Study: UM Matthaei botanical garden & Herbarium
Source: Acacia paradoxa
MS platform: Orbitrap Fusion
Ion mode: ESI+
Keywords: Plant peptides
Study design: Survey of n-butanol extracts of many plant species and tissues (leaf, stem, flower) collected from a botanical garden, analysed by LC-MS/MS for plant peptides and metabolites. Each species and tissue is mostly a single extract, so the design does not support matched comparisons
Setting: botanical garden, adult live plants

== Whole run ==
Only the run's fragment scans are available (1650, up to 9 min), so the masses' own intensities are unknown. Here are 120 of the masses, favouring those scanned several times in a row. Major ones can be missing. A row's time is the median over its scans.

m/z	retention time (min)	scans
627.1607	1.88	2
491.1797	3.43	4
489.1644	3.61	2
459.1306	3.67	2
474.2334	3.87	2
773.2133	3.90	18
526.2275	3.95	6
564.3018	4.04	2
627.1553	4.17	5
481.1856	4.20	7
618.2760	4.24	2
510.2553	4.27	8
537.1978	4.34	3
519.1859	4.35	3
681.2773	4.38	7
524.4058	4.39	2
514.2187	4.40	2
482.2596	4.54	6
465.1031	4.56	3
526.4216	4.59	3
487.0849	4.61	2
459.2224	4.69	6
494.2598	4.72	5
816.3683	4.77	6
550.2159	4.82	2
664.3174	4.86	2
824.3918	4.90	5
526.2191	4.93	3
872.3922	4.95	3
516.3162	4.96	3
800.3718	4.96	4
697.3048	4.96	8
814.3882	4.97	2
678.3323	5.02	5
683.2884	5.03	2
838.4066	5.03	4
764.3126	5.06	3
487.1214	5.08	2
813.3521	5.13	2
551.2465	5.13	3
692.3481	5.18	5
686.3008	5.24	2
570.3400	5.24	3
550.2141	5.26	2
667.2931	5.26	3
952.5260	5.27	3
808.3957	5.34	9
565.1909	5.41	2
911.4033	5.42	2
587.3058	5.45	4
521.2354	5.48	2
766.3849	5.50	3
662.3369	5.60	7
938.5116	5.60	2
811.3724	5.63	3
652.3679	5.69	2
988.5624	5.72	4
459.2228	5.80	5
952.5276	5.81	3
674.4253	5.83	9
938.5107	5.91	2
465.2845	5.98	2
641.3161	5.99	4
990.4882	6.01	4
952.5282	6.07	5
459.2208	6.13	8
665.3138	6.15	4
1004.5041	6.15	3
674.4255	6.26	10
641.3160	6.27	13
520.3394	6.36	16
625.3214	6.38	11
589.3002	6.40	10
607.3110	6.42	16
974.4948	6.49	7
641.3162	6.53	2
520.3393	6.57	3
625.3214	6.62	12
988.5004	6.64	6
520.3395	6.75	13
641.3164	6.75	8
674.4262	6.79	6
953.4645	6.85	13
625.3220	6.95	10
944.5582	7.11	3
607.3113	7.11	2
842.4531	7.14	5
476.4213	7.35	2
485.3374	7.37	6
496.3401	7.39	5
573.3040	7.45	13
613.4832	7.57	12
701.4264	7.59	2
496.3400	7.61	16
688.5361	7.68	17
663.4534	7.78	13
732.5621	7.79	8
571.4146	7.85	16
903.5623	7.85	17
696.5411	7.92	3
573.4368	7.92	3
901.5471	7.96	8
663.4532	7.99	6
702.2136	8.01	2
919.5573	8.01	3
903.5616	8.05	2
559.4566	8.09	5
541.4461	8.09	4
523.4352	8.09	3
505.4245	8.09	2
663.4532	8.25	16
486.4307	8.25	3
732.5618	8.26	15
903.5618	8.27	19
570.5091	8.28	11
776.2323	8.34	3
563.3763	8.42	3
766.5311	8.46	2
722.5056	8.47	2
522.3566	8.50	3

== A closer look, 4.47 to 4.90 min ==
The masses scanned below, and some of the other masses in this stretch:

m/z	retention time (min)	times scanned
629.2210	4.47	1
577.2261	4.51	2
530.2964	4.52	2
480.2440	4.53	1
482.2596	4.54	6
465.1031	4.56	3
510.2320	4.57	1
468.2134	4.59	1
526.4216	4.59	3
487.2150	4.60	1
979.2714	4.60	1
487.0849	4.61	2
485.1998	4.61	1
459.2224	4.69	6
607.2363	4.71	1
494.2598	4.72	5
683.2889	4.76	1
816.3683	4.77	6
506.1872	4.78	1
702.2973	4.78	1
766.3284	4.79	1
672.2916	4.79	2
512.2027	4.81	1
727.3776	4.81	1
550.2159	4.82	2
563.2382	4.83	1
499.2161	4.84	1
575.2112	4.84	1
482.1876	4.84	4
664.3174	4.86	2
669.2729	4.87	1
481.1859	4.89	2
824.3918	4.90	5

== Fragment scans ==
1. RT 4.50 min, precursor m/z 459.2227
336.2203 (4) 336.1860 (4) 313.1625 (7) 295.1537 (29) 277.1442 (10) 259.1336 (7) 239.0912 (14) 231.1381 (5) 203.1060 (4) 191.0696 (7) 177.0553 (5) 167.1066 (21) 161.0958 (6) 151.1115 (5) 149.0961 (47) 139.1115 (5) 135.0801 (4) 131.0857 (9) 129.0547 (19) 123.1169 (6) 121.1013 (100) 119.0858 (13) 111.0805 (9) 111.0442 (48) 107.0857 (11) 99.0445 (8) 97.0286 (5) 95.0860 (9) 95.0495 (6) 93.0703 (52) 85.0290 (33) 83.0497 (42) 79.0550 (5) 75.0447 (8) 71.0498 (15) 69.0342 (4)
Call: Tentative composition C22H35O10+. This ion alone may not settle the call.
Peak formulas, by exact mass: 69.0342 C4H5O+; 71.0498 C4H7O+; 75.0447 C3H7O2+; 79.0550 C6H7+; 83.0497 C5H7O+; 85.0290 C4H5O2+; 93.0703 C7H9+; 95.0495 C6H7O+; 95.0860 C7H11+; 97.0286 C5H5O2+; 99.0445 C5H7O2+; 107.0857 C8H11+; 111.0442 C6H7O2+; 111.0805 C7H11O+; 119.0858 C9H11+; 123.1169 C9H15+; 129.0547 C6H9O3+; 131.0857 C10H11+; 135.0801 C9H11O+; 139.1115 C9H15O+; 149.0961 C10H13O+; 151.1115 C10H15O+; 161.0958 C11H13O+; 167.1066 C10H15O2+; 177.0553 C10H9O3+; 231.1381 C15H19O2+; 239.0912 C12H15O5+; 277.1442 C16H21O4+; 295.1537 C16H23O5+

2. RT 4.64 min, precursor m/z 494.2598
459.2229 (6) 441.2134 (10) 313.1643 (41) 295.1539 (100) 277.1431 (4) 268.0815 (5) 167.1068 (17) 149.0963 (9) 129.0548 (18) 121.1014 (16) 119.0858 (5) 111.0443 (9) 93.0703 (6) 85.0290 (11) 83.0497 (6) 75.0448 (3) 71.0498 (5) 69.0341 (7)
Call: Likely formula C22H36O11 ([M+NH4]+, ion C22H40NO11+). Class: Organooxygen compounds.
Peak formulas, by exact mass: 69.0341 C4H5O+; 71.0498 C4H7O+; 83.0497 C5H7O+; 85.0290 C4H5O2+; 93.0703 C7H9+; 111.0443 C6H7O2+; 119.0858 C9H11+; 129.0548 C6H9O3+; 149.0963 C10H13O+; 167.1068 C10H15O2+; 268.0815 C12H14NO6+; 313.1643 C16H25O6+; 441.2134 C22H33O9+ (2 H2O + NH3 lost); 459.2229 C22H35O10+ (H2O + NH3 lost)

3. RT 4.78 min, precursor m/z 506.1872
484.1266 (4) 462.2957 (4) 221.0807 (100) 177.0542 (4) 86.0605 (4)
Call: Tentative formulas, best first: C21H32NO13+ 0.77. Top candidate: [M+NH4]+ of C21H28O13. If C21H32NO13+: fragments: 221.0807 C12H13O4+, 177.0542 C10H9O3+. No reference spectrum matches.

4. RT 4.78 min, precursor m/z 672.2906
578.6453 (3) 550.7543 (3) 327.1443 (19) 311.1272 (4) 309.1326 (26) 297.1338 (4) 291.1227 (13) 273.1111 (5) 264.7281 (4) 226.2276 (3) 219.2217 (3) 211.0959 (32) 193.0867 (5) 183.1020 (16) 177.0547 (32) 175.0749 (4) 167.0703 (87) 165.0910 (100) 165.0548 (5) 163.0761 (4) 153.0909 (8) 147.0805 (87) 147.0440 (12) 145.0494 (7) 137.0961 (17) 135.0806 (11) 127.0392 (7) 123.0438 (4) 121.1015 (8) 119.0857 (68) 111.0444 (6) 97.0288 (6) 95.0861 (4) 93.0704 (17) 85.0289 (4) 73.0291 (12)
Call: Fragments with one fitting formula: 119.0857 C9H11+, 111.0444 C6H7O2+, 97.0288 C5H5O2+, 93.0704 C7H9+, 73.0291 C3H5O2+. Formula: undetermined. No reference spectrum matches.

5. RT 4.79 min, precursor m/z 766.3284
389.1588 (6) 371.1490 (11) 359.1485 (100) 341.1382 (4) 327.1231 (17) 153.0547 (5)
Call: Likely formula C37H48O16 ([M+NH4]+, ion C37H52NO16+).
Peak formulas, by exact mass: 153.0547 C8H9O3+; 327.1231 C19H19O5+; 359.1485 C20H23O6+; 371.1490 C21H23O6+; 389.1588 C21H25O7+

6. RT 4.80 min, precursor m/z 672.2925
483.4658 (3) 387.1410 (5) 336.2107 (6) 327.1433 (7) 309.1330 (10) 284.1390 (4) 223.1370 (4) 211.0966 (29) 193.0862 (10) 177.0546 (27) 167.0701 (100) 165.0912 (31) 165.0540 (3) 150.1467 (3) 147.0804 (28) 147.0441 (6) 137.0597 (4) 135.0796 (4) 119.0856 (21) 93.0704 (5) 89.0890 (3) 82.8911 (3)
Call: Fragments with one fitting formula: 119.0856 C9H11+, 93.0704 C7H9+. Formula: undetermined. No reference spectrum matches.

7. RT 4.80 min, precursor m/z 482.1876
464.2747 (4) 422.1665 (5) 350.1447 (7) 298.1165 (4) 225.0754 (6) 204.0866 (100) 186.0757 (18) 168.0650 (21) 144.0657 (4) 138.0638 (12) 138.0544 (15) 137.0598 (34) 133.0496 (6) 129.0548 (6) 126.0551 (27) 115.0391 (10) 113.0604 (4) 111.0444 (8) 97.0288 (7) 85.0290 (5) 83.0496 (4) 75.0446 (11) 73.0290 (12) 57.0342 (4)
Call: Tentative composition C19H32NO13+. Class: Organooxygen compounds.
Peak formulas, by exact mass: 57.0342 C3H5O+; 73.0290 C3H5O2+; 75.0446 C3H7O2+; 85.0290 C4H5O2+; 97.0288 C5H5O2+; 111.0444 C6H7O2+; 115.0391 C5H7O3+; 126.0551 C6H8NO2+; 129.0548 C6H9O3+; 133.0496 C5H9O4+; 137.0598 C8H9O2+; 138.0544 C7H8NO2+; 144.0657 C6H10NO3+; 168.0650 C8H10NO3+; 186.0757 C8H12NO4+; 204.0866 C8H14NO5+; 225.0754 C11H13O5+; 350.1447 C14H24NO9+; 422.1665 C17H28NO11+ (C2H4O2 lost)

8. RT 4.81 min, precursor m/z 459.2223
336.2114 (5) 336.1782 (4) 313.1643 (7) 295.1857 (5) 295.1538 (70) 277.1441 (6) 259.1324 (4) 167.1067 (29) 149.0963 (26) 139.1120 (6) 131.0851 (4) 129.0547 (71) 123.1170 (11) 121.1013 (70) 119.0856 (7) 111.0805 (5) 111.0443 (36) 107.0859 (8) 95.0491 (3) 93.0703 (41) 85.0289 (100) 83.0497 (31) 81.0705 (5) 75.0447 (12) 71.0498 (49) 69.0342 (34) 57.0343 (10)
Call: Elutes with scan 2, and the two masses fit one molecule, C22H36O11, as [M+NH4]+ there and [M+H-H2O]+ here. The ion is then C22H35O10+.
Peak formulas, by exact mass: 57.0343 C3H5O+; 69.0342 C4H5O+; 71.0498 C4H7O+; 75.0447 C3H7O2+; 81.0705 C6H9+; 83.0497 C5H7O+; 85.0289 C4H5O2+; 93.0703 C7H9+; 107.0859 C8H11+; 111.0443 C6H7O2+; 111.0805 C7H11O+; 119.0856 C9H11+; 123.1170 C9H15+; 129.0547 C6H9O3+; 139.1120 C9H15O+; 149.0963 C10H13O+; 167.1067 C10H15O2+; 277.1441 C16H21O4+; 295.1538 C16H23O5+; 313.1643 C16H25O6+

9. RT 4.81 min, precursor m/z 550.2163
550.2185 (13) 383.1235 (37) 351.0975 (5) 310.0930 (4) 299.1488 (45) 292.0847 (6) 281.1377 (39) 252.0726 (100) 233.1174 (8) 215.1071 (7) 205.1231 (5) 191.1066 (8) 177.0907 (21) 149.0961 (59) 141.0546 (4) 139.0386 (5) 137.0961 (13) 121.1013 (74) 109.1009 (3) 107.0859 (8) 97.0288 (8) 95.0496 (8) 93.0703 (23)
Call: Fragments with one fitting formula: 107.0859 C8H11+, 97.0288 C5H5O2+, 95.0496 C6H7O+, 93.0703 C7H9+. Formula: undetermined. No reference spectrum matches.

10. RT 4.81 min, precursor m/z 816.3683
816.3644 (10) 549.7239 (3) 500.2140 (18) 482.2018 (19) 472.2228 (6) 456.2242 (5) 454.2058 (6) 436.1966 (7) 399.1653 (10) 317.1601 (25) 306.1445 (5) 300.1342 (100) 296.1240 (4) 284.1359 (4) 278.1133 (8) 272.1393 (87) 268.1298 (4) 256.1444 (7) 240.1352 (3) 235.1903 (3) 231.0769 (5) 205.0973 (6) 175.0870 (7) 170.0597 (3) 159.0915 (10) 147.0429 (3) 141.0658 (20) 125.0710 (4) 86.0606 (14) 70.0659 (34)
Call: Fragments with one fitting formula: 159.0915 C10H11N2+, 141.0658 C6H9N2O2+, 86.0606 C4H8NO+, 70.0659 C4H8N+. Formula: undetermined. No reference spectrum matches.

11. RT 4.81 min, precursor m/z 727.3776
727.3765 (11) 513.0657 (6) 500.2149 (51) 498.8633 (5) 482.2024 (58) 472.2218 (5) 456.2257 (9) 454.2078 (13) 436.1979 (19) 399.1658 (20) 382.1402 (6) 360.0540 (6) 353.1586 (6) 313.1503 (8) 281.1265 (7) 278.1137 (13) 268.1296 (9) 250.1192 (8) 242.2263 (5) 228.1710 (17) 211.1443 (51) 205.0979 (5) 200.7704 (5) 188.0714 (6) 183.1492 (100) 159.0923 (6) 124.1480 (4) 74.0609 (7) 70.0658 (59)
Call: Fragments with one fitting formula: 159.0923 C10H11N2+, 74.0609 C3H8NO+, 70.0658 C4H8N+. Formula: undetermined. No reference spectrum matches.

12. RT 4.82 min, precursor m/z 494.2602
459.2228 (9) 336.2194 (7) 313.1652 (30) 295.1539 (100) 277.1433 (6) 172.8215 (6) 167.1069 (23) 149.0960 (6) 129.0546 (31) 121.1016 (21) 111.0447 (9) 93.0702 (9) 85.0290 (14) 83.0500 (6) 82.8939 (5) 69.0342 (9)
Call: Likely formula C22H36O11 ([M+NH4]+, ion C22H40NO11+). Class: Organooxygen compounds.
Peak formulas, by exact mass: 69.0342 C4H5O+; 83.0500 C5H7O+; 85.0290 C4H5O2+; 93.0702 C7H9+; 111.0447 C6H7O2+; 129.0546 C6H9O3+; 149.0960 C10H13O+; 167.1069 C10H15O2+; 313.1652 C16H25O6+; 336.2194 C19H30NO4+; 459.2228 C22H35O10+ (H2O + NH3 lost)

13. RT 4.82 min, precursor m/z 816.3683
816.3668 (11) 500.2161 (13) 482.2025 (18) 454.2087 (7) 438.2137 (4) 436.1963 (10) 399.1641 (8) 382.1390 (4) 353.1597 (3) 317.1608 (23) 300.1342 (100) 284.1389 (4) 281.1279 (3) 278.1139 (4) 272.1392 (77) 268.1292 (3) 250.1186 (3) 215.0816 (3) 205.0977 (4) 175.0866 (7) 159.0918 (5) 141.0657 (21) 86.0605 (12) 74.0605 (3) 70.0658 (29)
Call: Fragments with one fitting formula: 141.0657 C6H9N2O2+, 86.0605 C4H8NO+, 70.0658 C4H8N+. Formula: undetermined. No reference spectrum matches.

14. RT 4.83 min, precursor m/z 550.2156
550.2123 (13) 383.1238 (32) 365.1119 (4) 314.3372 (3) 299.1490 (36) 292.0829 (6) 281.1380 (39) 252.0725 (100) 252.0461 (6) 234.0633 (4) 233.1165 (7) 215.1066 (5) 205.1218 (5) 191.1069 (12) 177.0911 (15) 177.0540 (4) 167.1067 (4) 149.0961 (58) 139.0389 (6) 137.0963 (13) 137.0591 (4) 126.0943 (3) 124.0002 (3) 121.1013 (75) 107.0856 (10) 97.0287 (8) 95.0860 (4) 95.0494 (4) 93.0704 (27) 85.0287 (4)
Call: Fragments with one fitting formula: 107.0856 C8H11+, 97.0287 C5H5O2+, 93.0704 C7H9+. Tentative formulas, best first: C23H36NO14+ 0.22. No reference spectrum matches.

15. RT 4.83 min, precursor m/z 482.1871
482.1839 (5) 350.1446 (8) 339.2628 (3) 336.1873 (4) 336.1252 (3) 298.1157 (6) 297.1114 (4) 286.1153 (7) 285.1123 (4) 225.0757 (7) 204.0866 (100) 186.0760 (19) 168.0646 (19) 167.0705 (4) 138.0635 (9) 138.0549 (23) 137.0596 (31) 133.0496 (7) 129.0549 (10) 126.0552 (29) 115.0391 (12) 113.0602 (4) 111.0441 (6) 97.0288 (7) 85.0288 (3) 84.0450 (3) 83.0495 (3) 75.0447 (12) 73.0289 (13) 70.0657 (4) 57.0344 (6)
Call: Tentative composition C19H32NO13+.
Peak formulas, by exact mass: 57.0344 C3H5O+; 73.0289 C3H5O2+; 75.0447 C3H7O2+; 97.0288 C5H5O2+; 111.0441 C6H7O2+; 115.0391 C5H7O3+; 126.0552 C6H8NO2+; 129.0549 C6H9O3+; 133.0496 C5H9O4+; 137.0596 C8H9O2+; 138.0549 C7H8NO2+; 167.0705 C9H11O3+; 186.0760 C8H12NO4+; 204.0866 C8H14NO5+; 225.0757 C11H13O5+; 286.1153 C9H20NO9+; 350.1446 C14H24NO9+; 482.1839 C19H32NO13+ precursor

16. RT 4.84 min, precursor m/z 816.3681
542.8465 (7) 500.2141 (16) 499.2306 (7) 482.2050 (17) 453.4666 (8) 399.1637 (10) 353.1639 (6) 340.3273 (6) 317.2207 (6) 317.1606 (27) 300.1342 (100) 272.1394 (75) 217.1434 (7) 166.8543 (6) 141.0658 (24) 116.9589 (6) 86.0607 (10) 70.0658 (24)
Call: Fragments with one fitting formula: 141.0658 C6H9N2O2+, 86.0607 C4H8NO+, 70.0658 C4H8N+. Formula: undetermined. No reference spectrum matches.

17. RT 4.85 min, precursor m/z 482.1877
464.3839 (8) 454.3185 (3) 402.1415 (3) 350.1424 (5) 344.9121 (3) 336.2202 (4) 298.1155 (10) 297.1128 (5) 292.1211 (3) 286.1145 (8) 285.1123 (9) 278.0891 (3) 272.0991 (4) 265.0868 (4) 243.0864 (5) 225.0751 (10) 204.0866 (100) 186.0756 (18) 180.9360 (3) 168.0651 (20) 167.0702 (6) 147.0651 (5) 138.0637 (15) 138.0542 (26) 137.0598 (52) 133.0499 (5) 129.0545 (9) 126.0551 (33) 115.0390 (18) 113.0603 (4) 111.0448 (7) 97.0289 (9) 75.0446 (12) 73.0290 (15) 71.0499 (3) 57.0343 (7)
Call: Tentative composition C19H32NO13+. Class: Organooxygen compounds.
Peak formulas, by exact mass: 57.0343 C3H5O+; 73.0290 C3H5O2+; 75.0446 C3H7O2+; 97.0289 C5H5O2+; 111.0448 C6H7O2+; 115.0390 C5H7O3+; 126.0551 C6H8NO2+; 129.0545 C6H9O3+; 133.0499 C5H9O4+; 137.0598 C8H9O2+; 147.0651 C6H11O4+; 167.0702 C9H11O3+; 168.0651 C8H10NO3+; 186.0756 C8H12NO4+; 204.0866 C8H14NO5+; 243.0864 C11H15O6+; 285.1123 C17H17O4+; 286.1145 C9H20NO9+; 298.1155 C10H20NO9+

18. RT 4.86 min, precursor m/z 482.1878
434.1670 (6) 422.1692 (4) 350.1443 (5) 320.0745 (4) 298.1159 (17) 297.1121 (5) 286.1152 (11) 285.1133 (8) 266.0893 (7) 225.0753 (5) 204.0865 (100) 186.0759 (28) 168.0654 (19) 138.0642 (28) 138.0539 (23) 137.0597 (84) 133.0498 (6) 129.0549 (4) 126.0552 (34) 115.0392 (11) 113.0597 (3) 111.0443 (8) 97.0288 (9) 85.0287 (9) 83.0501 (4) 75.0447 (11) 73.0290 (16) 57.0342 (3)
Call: Tentative composition C19H32NO13+. Class: Organooxygen compounds.
Peak formulas, by exact mass: 73.0290 C3H5O2+; 75.0447 C3H7O2+; 85.0287 C4H5O2+; 97.0288 C5H5O2+; 111.0443 C6H7O2+; 115.0392 C5H7O3+; 126.0552 C6H8NO2+; 129.0549 C6H9O3+; 133.0498 C5H9O4+; 137.0597 C8H9O2+; 168.0654 C8H10NO3+; 186.0759 C8H12NO4+; 204.0865 C8H14NO5+; 225.0753 C11H13O5+; 285.1133 C17H17O4+; 286.1152 C9H20NO9+; 350.1443 C14H24NO9+; 434.1670 C18H28NO11+ (CH4O2 lost)

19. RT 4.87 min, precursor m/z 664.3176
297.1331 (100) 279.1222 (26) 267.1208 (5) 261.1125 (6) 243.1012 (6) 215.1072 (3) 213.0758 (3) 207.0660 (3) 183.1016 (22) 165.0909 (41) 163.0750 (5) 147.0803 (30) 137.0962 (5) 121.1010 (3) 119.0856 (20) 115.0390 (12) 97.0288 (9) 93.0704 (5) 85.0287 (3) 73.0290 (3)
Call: Tentative composition C30H50NO15+. This scan alone may not settle the call.
Peak formulas, by exact mass: 93.0704 C7H9+; 97.0288 C5H5O2+; 115.0390 C5H7O3+; 119.0856 C9H11+; 137.0962 C9H13O+; 147.0803 C10H11O+; 163.0750 C10H11O2+; 165.0909 C10H13O2+; 183.1016 C10H15O3+; 243.1012 C15H15O3+; 261.1125 C15H17O4+; 279.1222 C15H19O5+; 297.1331 C15H21O6+

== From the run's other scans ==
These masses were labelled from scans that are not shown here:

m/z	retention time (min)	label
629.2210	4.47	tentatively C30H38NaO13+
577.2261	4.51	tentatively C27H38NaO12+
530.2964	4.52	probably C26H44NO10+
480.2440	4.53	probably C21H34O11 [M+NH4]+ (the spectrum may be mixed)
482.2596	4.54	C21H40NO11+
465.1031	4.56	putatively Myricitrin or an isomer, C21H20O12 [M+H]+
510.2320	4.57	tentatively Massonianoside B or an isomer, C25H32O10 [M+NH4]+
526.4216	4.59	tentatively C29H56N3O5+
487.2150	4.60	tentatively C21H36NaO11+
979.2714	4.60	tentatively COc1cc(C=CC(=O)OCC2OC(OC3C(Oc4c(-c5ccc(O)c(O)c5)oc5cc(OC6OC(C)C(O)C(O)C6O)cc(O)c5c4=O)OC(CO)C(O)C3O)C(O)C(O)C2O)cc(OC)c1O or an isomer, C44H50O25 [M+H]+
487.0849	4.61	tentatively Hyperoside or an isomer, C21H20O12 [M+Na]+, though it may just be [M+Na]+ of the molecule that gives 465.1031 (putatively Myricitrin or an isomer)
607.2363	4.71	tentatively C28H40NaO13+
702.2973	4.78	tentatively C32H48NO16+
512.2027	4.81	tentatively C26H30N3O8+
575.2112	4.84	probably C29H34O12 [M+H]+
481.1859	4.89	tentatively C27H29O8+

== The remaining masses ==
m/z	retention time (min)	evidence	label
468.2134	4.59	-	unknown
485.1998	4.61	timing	probably [M+Na]+ of the molecule that gives 480.2440 (C21H34O11)
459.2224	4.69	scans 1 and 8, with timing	probably [M+H-H2O]+ of the molecule that gives 494.2598 (C22H36O11)
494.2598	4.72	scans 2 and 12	probably C22H36O11 [M+NH4]+
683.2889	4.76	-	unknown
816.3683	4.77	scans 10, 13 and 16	unknown
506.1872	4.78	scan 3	unknown
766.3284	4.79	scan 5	probably C37H48O16 [M+NH4]+
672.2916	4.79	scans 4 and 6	unknown
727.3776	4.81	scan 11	unknown
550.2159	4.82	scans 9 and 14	unknown
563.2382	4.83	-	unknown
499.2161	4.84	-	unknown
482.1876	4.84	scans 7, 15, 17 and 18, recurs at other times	tentatively C19H32NO13+ (perhaps background, or a peak's tail)
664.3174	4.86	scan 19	tentatively C30H50NO15+
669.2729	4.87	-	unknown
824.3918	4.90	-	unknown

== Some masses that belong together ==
- At 4.53 min, 2 masses probably come from one molecule, C21H34O11: 480.2440 [M+NH4]+ and 485.1998 [M+Na]+.
- At 4.72 min, 2 masses probably come from one molecule, C22H36O11: 494.2598 [M+NH4]+ and 459.2224 [M+H-H2O]+.